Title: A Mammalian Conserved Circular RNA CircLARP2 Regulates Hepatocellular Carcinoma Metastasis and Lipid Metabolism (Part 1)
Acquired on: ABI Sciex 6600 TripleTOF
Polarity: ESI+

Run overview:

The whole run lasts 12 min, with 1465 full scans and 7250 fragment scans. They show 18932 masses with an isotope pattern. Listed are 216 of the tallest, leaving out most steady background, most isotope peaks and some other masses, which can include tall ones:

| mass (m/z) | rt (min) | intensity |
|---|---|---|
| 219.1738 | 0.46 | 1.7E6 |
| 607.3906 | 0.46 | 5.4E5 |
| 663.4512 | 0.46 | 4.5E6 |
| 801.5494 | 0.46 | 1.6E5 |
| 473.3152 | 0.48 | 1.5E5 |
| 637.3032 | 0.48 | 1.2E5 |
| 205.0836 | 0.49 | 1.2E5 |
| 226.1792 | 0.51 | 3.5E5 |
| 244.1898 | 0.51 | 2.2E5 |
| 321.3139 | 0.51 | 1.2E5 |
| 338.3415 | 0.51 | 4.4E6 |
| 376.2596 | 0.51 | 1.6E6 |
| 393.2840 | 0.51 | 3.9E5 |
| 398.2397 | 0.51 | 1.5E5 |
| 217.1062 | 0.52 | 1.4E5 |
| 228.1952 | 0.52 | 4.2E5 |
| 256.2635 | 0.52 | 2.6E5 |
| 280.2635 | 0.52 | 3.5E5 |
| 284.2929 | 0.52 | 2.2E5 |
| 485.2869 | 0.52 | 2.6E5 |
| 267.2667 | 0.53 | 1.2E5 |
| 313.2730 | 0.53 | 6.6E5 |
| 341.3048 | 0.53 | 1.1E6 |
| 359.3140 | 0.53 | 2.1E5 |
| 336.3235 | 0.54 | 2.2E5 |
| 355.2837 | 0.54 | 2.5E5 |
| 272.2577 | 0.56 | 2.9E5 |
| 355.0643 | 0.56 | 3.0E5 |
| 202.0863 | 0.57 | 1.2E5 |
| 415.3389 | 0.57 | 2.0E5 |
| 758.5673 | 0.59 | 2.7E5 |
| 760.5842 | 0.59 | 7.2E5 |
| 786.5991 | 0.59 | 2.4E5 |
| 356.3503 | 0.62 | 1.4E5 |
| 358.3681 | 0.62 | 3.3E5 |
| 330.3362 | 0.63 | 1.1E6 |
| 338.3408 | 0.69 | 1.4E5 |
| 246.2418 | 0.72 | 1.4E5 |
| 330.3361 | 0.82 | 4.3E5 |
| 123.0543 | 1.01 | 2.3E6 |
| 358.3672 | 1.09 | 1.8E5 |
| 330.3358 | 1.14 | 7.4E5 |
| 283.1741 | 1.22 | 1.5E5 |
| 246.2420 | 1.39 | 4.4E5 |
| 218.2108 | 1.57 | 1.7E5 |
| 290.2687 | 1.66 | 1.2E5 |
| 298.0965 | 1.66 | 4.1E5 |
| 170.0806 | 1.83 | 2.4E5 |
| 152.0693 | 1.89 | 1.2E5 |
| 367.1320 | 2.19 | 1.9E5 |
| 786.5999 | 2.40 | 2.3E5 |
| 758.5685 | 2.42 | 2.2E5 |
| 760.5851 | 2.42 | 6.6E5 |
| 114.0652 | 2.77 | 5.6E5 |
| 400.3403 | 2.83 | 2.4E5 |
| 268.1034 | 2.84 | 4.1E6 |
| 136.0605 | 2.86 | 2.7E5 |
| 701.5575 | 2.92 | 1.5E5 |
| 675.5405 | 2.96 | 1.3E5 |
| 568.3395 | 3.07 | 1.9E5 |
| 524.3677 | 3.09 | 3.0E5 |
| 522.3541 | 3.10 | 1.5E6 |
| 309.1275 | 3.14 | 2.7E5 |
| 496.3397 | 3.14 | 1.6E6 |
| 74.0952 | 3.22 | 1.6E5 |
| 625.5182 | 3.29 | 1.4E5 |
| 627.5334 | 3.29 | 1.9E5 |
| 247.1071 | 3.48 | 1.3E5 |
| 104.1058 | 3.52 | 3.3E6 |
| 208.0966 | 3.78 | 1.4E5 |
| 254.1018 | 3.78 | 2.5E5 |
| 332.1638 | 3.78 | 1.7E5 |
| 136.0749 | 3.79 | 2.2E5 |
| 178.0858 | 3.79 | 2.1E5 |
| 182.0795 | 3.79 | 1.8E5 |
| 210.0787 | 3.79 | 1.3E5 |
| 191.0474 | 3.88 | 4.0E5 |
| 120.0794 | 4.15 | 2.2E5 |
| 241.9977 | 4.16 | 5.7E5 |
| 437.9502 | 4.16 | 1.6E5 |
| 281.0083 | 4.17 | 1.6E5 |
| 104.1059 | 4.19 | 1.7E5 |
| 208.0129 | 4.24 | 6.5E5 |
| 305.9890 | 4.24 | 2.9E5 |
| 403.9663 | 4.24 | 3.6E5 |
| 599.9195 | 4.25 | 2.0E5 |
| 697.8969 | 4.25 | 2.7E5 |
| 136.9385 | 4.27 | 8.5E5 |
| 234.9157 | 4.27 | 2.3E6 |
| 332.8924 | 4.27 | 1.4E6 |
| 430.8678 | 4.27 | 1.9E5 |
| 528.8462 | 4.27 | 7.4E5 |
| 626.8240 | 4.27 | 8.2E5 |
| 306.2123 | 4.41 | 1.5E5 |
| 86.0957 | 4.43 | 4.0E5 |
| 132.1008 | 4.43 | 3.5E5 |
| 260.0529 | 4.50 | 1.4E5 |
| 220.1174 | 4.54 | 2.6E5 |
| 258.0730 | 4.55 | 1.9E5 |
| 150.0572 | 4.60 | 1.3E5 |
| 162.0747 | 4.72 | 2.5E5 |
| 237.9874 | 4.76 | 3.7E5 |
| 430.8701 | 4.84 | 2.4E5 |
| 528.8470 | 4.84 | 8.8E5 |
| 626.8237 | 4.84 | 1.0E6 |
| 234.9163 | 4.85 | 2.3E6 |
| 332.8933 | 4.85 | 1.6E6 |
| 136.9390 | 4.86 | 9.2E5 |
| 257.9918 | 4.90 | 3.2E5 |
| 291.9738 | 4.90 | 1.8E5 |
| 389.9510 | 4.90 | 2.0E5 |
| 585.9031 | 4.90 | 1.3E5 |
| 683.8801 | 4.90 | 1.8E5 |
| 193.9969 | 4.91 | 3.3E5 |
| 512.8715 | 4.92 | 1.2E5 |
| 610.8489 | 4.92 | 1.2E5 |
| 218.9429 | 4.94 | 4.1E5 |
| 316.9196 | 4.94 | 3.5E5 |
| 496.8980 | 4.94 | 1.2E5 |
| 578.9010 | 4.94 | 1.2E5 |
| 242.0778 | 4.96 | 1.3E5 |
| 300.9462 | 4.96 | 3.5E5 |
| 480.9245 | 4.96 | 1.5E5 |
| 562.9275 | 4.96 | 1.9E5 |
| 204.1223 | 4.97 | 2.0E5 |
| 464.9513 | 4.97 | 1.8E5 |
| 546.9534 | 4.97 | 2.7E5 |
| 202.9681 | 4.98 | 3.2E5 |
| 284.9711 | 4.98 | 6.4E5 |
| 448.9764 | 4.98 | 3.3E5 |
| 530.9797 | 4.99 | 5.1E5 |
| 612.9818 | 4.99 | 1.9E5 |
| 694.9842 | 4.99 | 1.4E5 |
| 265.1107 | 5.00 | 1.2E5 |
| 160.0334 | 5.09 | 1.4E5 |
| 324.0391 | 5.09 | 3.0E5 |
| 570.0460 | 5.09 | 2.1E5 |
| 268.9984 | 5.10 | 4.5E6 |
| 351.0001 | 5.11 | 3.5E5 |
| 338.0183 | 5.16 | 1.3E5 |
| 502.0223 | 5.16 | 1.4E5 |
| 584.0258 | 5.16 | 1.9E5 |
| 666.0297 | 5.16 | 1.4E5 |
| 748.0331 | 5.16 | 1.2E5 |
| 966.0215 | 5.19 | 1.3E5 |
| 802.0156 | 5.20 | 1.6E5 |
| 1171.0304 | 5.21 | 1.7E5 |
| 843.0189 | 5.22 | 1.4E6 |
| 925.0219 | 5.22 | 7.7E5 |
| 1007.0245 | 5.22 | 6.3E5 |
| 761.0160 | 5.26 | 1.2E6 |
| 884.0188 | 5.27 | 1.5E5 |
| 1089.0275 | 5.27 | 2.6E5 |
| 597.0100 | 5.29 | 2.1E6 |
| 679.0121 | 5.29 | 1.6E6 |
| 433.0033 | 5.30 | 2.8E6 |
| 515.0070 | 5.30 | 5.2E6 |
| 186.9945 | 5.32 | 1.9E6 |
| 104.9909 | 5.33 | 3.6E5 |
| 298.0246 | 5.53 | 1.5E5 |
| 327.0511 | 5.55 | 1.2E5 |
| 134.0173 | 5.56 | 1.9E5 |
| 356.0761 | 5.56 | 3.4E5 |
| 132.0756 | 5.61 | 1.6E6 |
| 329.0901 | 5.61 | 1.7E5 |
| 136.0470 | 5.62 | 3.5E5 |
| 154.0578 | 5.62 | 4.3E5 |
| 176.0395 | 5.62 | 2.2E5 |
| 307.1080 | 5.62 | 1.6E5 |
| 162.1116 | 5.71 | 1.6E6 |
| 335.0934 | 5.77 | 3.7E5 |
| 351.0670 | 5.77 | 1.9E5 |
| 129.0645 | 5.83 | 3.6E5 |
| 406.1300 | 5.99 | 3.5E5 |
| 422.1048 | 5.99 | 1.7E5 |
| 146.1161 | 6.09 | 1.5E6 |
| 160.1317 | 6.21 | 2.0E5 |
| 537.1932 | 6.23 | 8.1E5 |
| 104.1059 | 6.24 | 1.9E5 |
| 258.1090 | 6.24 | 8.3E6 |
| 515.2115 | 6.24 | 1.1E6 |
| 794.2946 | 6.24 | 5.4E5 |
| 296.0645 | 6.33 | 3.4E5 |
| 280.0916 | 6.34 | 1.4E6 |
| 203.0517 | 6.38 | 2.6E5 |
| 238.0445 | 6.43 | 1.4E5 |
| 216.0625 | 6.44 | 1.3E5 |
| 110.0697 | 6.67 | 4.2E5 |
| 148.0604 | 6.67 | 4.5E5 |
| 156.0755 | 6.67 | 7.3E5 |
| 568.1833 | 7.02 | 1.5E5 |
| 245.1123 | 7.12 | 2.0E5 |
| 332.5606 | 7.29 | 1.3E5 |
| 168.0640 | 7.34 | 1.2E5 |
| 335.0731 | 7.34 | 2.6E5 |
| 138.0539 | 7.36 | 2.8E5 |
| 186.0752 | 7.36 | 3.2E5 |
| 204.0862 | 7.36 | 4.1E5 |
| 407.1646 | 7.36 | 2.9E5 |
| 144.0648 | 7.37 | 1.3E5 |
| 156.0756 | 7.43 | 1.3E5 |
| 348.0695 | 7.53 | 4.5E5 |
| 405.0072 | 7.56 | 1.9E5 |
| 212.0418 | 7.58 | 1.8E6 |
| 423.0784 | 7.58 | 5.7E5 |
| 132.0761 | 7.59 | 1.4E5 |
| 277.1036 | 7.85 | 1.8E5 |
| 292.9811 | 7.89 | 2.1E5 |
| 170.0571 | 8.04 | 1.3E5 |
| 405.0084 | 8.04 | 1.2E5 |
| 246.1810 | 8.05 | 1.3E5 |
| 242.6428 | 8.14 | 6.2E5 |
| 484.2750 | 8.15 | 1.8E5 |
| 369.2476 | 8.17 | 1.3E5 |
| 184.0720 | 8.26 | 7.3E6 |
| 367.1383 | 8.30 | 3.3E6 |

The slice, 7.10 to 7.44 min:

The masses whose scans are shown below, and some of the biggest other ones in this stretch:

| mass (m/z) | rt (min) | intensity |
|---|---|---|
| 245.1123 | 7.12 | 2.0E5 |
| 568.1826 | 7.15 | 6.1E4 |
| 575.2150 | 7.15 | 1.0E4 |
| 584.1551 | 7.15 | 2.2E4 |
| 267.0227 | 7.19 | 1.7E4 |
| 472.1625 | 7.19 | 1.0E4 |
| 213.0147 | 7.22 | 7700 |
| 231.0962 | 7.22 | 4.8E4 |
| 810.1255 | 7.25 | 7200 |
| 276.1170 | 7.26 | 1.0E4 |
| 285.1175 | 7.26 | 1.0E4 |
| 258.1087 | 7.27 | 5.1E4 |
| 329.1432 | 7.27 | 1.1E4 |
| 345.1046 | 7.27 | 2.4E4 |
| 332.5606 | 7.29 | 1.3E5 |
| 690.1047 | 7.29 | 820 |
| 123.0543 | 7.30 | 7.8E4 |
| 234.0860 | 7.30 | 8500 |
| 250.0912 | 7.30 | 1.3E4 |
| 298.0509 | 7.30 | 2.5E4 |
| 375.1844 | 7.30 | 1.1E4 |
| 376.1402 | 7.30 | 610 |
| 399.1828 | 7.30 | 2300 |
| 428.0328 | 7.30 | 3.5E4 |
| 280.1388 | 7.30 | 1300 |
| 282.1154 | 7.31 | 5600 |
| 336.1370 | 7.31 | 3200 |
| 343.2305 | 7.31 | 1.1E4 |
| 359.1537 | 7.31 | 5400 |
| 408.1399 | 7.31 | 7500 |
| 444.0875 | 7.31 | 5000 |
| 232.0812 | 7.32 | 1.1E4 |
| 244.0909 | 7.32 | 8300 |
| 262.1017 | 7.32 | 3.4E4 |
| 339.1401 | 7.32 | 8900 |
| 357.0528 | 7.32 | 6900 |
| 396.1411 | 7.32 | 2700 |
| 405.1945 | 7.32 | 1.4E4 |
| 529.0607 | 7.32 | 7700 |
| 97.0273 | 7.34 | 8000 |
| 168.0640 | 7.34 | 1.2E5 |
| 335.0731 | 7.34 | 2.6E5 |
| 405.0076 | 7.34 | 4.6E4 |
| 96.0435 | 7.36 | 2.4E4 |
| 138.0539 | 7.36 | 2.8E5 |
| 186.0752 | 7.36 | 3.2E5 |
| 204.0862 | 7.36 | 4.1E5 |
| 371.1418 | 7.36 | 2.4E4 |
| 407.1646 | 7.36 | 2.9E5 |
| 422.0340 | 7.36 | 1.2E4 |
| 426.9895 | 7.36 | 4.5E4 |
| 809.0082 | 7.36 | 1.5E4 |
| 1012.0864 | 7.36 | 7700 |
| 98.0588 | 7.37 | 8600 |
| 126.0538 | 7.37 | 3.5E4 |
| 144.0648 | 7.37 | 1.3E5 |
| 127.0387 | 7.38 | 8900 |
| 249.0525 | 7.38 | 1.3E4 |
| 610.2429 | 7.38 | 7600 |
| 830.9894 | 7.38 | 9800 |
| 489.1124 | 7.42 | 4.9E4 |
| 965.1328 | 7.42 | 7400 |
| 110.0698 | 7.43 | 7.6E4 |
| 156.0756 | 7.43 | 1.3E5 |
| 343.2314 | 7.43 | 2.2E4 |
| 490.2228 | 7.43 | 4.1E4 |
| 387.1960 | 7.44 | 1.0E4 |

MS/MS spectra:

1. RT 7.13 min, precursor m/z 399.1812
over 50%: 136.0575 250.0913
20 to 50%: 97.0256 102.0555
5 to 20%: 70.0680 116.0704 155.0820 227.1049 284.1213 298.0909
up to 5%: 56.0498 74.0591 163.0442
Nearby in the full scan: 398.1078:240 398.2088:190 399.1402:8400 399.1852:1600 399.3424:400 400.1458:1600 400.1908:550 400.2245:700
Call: By mass alone: 116.0704 C5H10NO2+, 102.0555 C4H8NO2+. The spectrum may be mixed.

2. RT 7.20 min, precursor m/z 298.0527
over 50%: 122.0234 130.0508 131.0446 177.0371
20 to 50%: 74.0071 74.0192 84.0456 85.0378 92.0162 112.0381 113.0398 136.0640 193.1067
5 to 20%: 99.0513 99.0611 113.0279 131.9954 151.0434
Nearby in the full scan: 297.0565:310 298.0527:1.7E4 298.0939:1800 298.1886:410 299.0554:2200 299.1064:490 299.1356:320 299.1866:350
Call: Likely Cystinylglycine, NC(CSSCC(N)C(=O)NCC(=O)O)C(=O)O or a close isomer (C8H15N3O5S2, [M+H]+). Class: Carboxylic acids and derivatives.
Peaks:
- 74.0071 C2H4NS+
- 84.0456 C4H6NO+
- 92.0162 C2H6NOS+
- 112.0381 C5H6NO2+
- 122.0234 C6H4NO2+
- 130.0508 C5H8NO3+
- 131.0446 C4H7N2O3+
- 151.0434 C5H11O3S+

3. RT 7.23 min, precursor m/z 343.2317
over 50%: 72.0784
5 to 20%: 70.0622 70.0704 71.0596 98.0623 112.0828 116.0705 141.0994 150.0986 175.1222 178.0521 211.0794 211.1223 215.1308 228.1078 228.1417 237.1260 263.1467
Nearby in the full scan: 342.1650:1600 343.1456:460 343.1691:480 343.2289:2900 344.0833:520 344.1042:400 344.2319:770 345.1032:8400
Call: By mass alone: 116.0705 C5H10NO2+, 71.0596 C3H7N2+.

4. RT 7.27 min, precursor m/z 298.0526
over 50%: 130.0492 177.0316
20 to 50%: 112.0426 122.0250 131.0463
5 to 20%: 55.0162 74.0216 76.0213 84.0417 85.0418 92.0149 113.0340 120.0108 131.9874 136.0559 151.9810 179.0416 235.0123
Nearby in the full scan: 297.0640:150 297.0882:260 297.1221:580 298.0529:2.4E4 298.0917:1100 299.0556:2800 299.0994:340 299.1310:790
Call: Likely Cystinylglycine, NC(CSSCC(N)C(=O)NCC(=O)O)C(=O)O or a close isomer (C8H15N3O5S2, [M+H]+). Class: Carboxylic acids and derivatives.
Peaks:
- 76.0213 C2H6NS+
- 92.0149 C2H6NOS+
- 113.0340 C4H5N2O2+
- 120.0108 C3H6NO2S+
- 130.0492 C5H8NO3+
- 131.0463 C4H7N2O3+
- 177.0316 C5H9N2O3S+

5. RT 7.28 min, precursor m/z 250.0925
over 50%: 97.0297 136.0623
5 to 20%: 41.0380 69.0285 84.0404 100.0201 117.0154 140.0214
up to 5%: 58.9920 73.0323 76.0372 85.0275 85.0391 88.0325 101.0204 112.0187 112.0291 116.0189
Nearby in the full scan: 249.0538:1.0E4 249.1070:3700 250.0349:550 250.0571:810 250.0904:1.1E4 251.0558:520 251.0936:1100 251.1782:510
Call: Ion formula C10H12N5O3+; adduct and structure open. This scan alone may not settle the call.
Peaks:
- 41.0380 C3H5+
- 97.0297 C5H5O2+
- 136.0623 C5H6N5+

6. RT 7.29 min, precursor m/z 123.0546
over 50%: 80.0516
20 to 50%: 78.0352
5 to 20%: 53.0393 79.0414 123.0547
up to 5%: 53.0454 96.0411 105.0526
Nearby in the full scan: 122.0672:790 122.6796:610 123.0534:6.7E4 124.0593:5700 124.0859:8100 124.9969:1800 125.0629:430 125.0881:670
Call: Ion formula C6H7N2O+; adduct and structure open. This scan alone may not settle the call. Much of the strong signal is not assigned to this ion.

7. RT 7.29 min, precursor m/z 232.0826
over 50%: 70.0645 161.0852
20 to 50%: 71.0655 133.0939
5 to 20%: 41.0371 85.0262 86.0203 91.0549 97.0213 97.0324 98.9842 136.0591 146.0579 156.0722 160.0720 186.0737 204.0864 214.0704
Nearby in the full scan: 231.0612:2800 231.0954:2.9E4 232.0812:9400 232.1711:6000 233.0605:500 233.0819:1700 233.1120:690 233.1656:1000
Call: Tentative composition C10H10N5O2+. This ion alone may not settle the call.

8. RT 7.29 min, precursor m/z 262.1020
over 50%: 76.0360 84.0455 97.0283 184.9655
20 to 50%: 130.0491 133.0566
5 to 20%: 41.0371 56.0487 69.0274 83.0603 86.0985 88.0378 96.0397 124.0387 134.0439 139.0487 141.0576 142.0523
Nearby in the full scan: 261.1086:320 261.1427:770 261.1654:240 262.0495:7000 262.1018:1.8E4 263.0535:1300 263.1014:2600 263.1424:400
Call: Ion C9H16N3O6+, likely [M+H]+ of C9H15N3O6; structure open. Class: Carboxylic acids and derivatives. This scan alone may not settle the call.
Peaks:
- 41.0371 C3H5+
- 56.0487 C3H6N+
- 83.0603 C4H7N2+
- 84.0455 C4H6NO+
- 88.0378 C3H6NO2+
- 97.0283 C5H5O2+
- 124.0387 C6H6NO2+
- 130.0491 C5H8NO3+
- 134.0439 C4H8NO4+
- 139.0487 C6H7N2O2+
Structure candidates for C9H15N3O6 [M+H]+, most likely first:
- NC(CCC(=O)NCC(=O)NCC(=O)O)C(=O)O: 17%
- other: 83%

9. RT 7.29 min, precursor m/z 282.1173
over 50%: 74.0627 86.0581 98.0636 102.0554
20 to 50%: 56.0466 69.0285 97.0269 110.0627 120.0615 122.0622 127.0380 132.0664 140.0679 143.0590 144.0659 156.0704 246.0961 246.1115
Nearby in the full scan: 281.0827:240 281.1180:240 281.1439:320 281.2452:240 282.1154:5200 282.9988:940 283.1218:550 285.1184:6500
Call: Precursor loses 2 H2O to 246.0961, C6H12O6 to 102.0554. By mass alone: 102.0554 C4H8NO2+.

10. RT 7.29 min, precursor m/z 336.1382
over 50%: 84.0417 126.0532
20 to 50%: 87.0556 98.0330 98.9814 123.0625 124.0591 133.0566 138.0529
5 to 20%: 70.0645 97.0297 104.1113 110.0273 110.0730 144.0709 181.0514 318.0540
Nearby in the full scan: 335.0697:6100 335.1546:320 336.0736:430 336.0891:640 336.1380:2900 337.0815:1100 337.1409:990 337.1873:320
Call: By mass alone: 97.0297 C5H5O2+, 87.0556 C3H7N2O+, 70.0645 C4H8N+.

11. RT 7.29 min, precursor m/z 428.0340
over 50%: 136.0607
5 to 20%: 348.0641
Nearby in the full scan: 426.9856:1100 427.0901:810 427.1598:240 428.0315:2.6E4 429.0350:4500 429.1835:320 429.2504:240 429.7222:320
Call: Likely Adenosine 5'-diphosphate, Nc1ncnc2c1ncn2C1OC(COP(=O)(O)OP(=O)(O)O)C(O)C1O or a close isomer (C10H15N5O10P2, [M+H]+). Class: Purine nucleotides.
Structure candidates for C10H15N5O10P2 [M+H]+, most likely first:
- Adenosine 5'-diphosphate, Nc1ncnc2c1ncn2C1OC(COP(=O)(O)OP(=O)(O)O)C(O)C1O: 35%
- Adenosine 3',5'-diphosphate, Nc1ncnc2c1ncn2C1OC(COP(=O)(O)O)C(OP(=O)(O)O)C1O: 5%
- other: 60%

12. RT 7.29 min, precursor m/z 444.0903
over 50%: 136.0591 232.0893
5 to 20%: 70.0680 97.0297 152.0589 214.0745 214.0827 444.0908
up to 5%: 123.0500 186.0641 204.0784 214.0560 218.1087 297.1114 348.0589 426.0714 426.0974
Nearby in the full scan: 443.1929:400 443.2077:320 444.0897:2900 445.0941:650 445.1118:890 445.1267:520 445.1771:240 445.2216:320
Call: By mass alone: 97.0297 C5H5O2+.

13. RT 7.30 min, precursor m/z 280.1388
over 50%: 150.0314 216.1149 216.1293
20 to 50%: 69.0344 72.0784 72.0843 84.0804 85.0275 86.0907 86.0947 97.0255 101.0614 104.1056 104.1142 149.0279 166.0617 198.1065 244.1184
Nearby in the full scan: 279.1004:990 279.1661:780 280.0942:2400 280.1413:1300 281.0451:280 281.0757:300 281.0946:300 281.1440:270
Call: Precursor loses 2 H2O to 244.1184, C6H8O6 to 104.1056. By mass alone: 104.1056 C5H14NO+, 84.0804 C5H10N+, 69.0344 C4H5O+. The spectrum may be mixed.

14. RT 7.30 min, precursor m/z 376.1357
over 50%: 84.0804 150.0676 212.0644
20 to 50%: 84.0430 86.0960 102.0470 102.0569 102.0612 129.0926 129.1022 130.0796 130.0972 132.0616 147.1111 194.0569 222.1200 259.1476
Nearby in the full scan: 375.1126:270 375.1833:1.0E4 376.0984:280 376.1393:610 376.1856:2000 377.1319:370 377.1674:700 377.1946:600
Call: By mass alone: 147.1111 C6H15N2O2+, 86.0960 C5H12N+, 84.0804 C5H10N+. The spectrum may be mixed.

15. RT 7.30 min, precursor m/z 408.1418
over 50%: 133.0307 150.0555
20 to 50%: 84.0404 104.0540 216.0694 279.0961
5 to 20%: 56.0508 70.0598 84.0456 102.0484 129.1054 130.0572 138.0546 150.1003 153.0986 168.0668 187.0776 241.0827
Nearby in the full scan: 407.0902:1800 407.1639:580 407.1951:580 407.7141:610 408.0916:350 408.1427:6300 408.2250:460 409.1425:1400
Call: Ion C15H26N3O8S+, likely [M+H]+ of C15H25N3O8S; structure open.
Peaks:
- 56.0508 C3H6N+
- 84.0456 C4H6NO+
- 104.0540 C4H10NS+
- 133.0307 C5H9O2S+
- 138.0546 C7H8NO2+
- 150.0555 C8H8NO2+
- 187.0776 C9H15O2S+
- 279.0961 C13H15N2O5+
Structure candidates for C15H25N3O8S [M+H]+, most likely first:
- gamma-Glutamyl-gamma-glutamyl-methionine, CSCCC(NC(=O)CCC(NC(=O)CCC(N)C(=O)O)C(=O)O)C(=O)O: 30%
- Glu-Glu-Met, CSCCC(NC(=O)C(CCC(=O)O)NC(=O)C(N)CCC(=O)O)C(=O)O: 8%
- CSCCC(NC(=O)C(CCC(=O)O)NC(=O)CCC(N)C(=O)O)C(=O)O (in silico): 6%
- other: 56%

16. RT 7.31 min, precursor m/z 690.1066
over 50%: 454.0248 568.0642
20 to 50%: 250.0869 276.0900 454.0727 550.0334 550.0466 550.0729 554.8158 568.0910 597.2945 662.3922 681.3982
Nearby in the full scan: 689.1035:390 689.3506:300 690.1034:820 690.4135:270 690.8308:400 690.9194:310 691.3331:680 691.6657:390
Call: Ranked ion formulas (unconfirmed): C33H24NO16+ 0.28. The spectrum may be mixed.

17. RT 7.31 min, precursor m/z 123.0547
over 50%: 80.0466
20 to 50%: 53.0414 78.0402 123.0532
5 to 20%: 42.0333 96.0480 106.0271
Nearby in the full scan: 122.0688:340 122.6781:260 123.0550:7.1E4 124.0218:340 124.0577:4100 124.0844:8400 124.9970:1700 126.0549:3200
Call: Ion formula C6H7N2O+; adduct and structure open. This scan alone may not settle the call. Much of the strong signal is not assigned to this ion.

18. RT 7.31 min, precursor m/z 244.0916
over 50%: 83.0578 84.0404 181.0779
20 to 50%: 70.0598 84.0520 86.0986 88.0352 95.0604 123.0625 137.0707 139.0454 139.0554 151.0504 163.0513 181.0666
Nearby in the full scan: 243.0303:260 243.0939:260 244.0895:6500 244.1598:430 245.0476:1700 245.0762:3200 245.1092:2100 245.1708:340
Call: Tentative composition C9H14N3O5+. This ion alone may not settle the call.

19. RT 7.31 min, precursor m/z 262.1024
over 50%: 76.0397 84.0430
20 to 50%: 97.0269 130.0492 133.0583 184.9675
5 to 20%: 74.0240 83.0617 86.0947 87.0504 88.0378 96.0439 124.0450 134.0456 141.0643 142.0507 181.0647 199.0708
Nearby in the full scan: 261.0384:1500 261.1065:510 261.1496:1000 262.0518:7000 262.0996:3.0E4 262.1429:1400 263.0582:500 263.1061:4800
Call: Ion C9H16N3O6+, likely [M+H]+ of C9H15N3O6; structure open. Class: Carboxylic acids and derivatives. This scan alone may not settle the call.
Peaks:
- 74.0240 C2H4NO2+
- 76.0397 C2H6NO2+
- 83.0617 C4H7N2+
- 84.0430 C4H6NO+
- 88.0378 C3H6NO2+
- 96.0439 C5H6NO+
- 130.0492 C5H8NO3+
- 134.0456 C4H8NO4+
- 141.0643 C6H9N2O2+
- 142.0507 C6H8NO3+
- 199.0708 C8H11N2O4+ (CH5NO2 lost)
Structure candidates for C9H15N3O6 [M+H]+, most likely first:
- NC(CCC(=O)NCC(=O)NCC(=O)O)C(=O)O: 17%
- other: 83%

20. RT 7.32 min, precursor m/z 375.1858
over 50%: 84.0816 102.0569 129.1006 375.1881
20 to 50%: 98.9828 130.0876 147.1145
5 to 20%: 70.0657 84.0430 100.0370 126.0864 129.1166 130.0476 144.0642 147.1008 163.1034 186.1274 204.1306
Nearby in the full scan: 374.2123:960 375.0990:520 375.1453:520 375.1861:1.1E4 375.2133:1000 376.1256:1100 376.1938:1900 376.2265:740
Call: Ion C15H27N4O7+, likely [M+H]+ of C15H26N4O7; structure open.

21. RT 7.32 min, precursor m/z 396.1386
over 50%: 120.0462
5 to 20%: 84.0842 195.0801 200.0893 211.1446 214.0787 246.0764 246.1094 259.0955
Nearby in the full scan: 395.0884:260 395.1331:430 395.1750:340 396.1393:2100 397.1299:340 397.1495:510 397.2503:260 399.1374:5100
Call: Tentative composition C17H22N3O8+. This scan alone may not settle the call. Much of the strong signal is not assigned to this ion.

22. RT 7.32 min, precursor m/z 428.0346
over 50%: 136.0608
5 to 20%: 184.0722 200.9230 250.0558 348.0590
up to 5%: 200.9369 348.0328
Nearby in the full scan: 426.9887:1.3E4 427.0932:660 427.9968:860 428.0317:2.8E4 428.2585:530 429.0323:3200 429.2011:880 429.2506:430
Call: Adenosine 3',5'-diphosphate, Nc1ncnc2c1ncn2C1OC(COP(=O)(O)O)C(OP(=O)(O)O)C1O or a close isomer (C10H15N5O10P2, [M+H]+). Class: Purine nucleotides.

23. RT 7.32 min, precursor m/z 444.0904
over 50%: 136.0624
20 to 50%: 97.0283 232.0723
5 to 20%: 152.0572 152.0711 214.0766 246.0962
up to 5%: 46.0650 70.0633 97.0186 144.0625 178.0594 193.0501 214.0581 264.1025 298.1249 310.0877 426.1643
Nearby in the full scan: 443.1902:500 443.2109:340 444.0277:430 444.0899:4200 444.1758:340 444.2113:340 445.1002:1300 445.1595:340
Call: Unassigned.

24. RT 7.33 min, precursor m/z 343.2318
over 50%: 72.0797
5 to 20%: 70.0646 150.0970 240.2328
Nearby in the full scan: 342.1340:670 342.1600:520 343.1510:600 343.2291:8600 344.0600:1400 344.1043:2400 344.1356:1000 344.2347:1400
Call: By mass alone: 72.0797 C4H10N+, 70.0646 C4H8N+.

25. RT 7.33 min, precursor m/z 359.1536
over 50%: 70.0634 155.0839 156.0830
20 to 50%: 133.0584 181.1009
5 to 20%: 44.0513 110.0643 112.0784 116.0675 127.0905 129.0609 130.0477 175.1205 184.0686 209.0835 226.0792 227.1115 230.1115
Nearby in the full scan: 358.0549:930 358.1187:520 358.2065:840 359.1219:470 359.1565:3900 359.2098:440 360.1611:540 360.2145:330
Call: Precursor loses C5H7NO3 to 230.1115, C5H8O4 to 227.1115.

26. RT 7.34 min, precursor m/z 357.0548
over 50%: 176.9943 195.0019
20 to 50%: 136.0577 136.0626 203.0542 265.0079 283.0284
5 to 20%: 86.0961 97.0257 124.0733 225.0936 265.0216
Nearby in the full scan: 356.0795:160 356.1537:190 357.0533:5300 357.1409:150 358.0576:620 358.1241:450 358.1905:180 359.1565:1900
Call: Precursor loses C6H10O5 to 195.0019. By mass alone: 86.0961 C5H12N+. Ranked ion formulas (unconfirmed): C10H15N4NaO7P+ 0.31.

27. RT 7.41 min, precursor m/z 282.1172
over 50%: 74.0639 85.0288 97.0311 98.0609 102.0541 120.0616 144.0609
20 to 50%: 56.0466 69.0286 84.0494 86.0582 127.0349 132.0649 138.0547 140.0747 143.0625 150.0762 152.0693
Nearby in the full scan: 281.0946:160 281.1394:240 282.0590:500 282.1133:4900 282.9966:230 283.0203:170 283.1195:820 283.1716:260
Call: Precursor loses C5H8O4 to 150.0762, C6H12O6 to 102.0541. By mass alone: 132.0649 C5H10NO3+, 102.0541 C4H8NO2+, 98.0609 C5H8NO+, 85.0288 C4H5O2+.

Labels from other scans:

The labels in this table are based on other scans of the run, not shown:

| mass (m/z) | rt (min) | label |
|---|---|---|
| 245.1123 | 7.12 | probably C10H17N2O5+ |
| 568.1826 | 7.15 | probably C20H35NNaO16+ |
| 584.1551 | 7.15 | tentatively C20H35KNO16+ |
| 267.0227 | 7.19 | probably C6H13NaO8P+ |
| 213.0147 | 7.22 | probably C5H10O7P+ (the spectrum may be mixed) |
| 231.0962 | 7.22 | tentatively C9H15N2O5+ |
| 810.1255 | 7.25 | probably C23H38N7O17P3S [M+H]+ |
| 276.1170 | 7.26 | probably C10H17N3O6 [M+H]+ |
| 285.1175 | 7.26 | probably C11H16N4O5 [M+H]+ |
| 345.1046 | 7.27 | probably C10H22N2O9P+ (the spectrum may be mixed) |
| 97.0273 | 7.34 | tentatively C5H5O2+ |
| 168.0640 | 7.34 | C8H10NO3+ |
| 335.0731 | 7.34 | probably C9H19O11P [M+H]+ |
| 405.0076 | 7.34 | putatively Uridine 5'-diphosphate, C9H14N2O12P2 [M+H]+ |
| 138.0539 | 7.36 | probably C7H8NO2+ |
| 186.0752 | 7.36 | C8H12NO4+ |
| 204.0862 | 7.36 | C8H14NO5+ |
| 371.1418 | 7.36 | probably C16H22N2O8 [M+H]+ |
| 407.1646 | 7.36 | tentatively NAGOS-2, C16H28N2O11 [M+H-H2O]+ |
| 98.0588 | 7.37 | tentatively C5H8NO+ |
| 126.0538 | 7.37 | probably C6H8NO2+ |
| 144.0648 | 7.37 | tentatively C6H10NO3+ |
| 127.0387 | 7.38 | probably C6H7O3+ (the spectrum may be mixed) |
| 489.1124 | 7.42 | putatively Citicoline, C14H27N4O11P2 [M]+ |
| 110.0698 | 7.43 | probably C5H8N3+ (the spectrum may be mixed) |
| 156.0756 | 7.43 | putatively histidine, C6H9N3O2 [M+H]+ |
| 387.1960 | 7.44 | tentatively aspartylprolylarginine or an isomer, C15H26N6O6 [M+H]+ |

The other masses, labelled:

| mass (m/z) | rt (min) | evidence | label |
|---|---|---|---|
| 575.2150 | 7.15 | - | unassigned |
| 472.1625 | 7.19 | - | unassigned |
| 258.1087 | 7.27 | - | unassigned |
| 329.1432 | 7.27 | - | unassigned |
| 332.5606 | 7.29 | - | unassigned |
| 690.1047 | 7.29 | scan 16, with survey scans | probably an isotope peak of 688.1074 |
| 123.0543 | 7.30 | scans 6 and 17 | probably C6H7N2O+ (the spectrum may be mixed) |
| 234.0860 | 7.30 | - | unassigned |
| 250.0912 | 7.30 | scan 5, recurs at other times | probably C10H12N5O3+ (perhaps background, or a peak's tail) |
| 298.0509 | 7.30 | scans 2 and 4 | likely Cystinylglycine or an isomer, C8H15N3O5S2 [M+H]+ |
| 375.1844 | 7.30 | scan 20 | probably C15H26N4O7 [M+H]+ |
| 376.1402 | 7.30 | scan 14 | unassigned |
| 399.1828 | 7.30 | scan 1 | unassigned |
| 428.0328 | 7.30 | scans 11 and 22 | likely Adenosine 5'-diphosphate or an isomer, C10H15N5O10P2 [M+H]+ |
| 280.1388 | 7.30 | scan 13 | unassigned |
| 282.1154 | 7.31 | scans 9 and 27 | unassigned |
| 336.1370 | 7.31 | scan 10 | unassigned |
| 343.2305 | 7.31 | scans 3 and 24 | unassigned |
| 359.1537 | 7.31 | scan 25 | unassigned |
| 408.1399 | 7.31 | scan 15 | probably C15H25N3O8S [M+H]+ |
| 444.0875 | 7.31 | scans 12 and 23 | unassigned |
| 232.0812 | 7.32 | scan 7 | tentatively C10H10N5O2+ |
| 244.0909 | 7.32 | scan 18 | tentatively C9H14N3O5+ |
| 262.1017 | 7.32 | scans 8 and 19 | probably C9H15N3O6 [M+H]+ |
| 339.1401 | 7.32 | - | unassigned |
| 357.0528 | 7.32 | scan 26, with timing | probably [M+Na]+ of the molecule that gives 335.0731 (C9H19O11P) |
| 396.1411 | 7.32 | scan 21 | tentatively C17H22N3O8+ (the spectrum may be mixed) |
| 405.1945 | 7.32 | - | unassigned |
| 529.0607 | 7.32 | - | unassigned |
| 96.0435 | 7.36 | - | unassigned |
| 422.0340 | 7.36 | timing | probably [M+NH4]+ of the molecule that gives 405.0076 (putatively Uridine 5'-diphosphate) |
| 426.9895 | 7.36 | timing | probably [M+Na]+ of the molecule that gives 405.0076 (putatively Uridine 5'-diphosphate) |
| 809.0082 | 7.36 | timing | probably [2M+H]+ of the molecule that gives 405.0076 (putatively Uridine 5'-diphosphate) |
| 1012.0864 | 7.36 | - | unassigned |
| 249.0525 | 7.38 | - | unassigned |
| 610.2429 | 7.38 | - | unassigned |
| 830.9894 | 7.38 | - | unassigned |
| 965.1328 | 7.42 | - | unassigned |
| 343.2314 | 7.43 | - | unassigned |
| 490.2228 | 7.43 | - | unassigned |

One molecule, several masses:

- At 7.34 min, 4 masses probably come from one molecule, putatively Uridine 5'-diphosphate (C9H14N2O12P2): 405.0076 [M+H]+, 426.9895 [M+Na]+, 422.0340 [M+NH4]+ and 809.0082 [2M+H]+.
- At 7.34 min, 2 masses probably come from one molecule, C9H19O11P: 335.0731 [M+H]+ and 357.0528 [M+Na]+.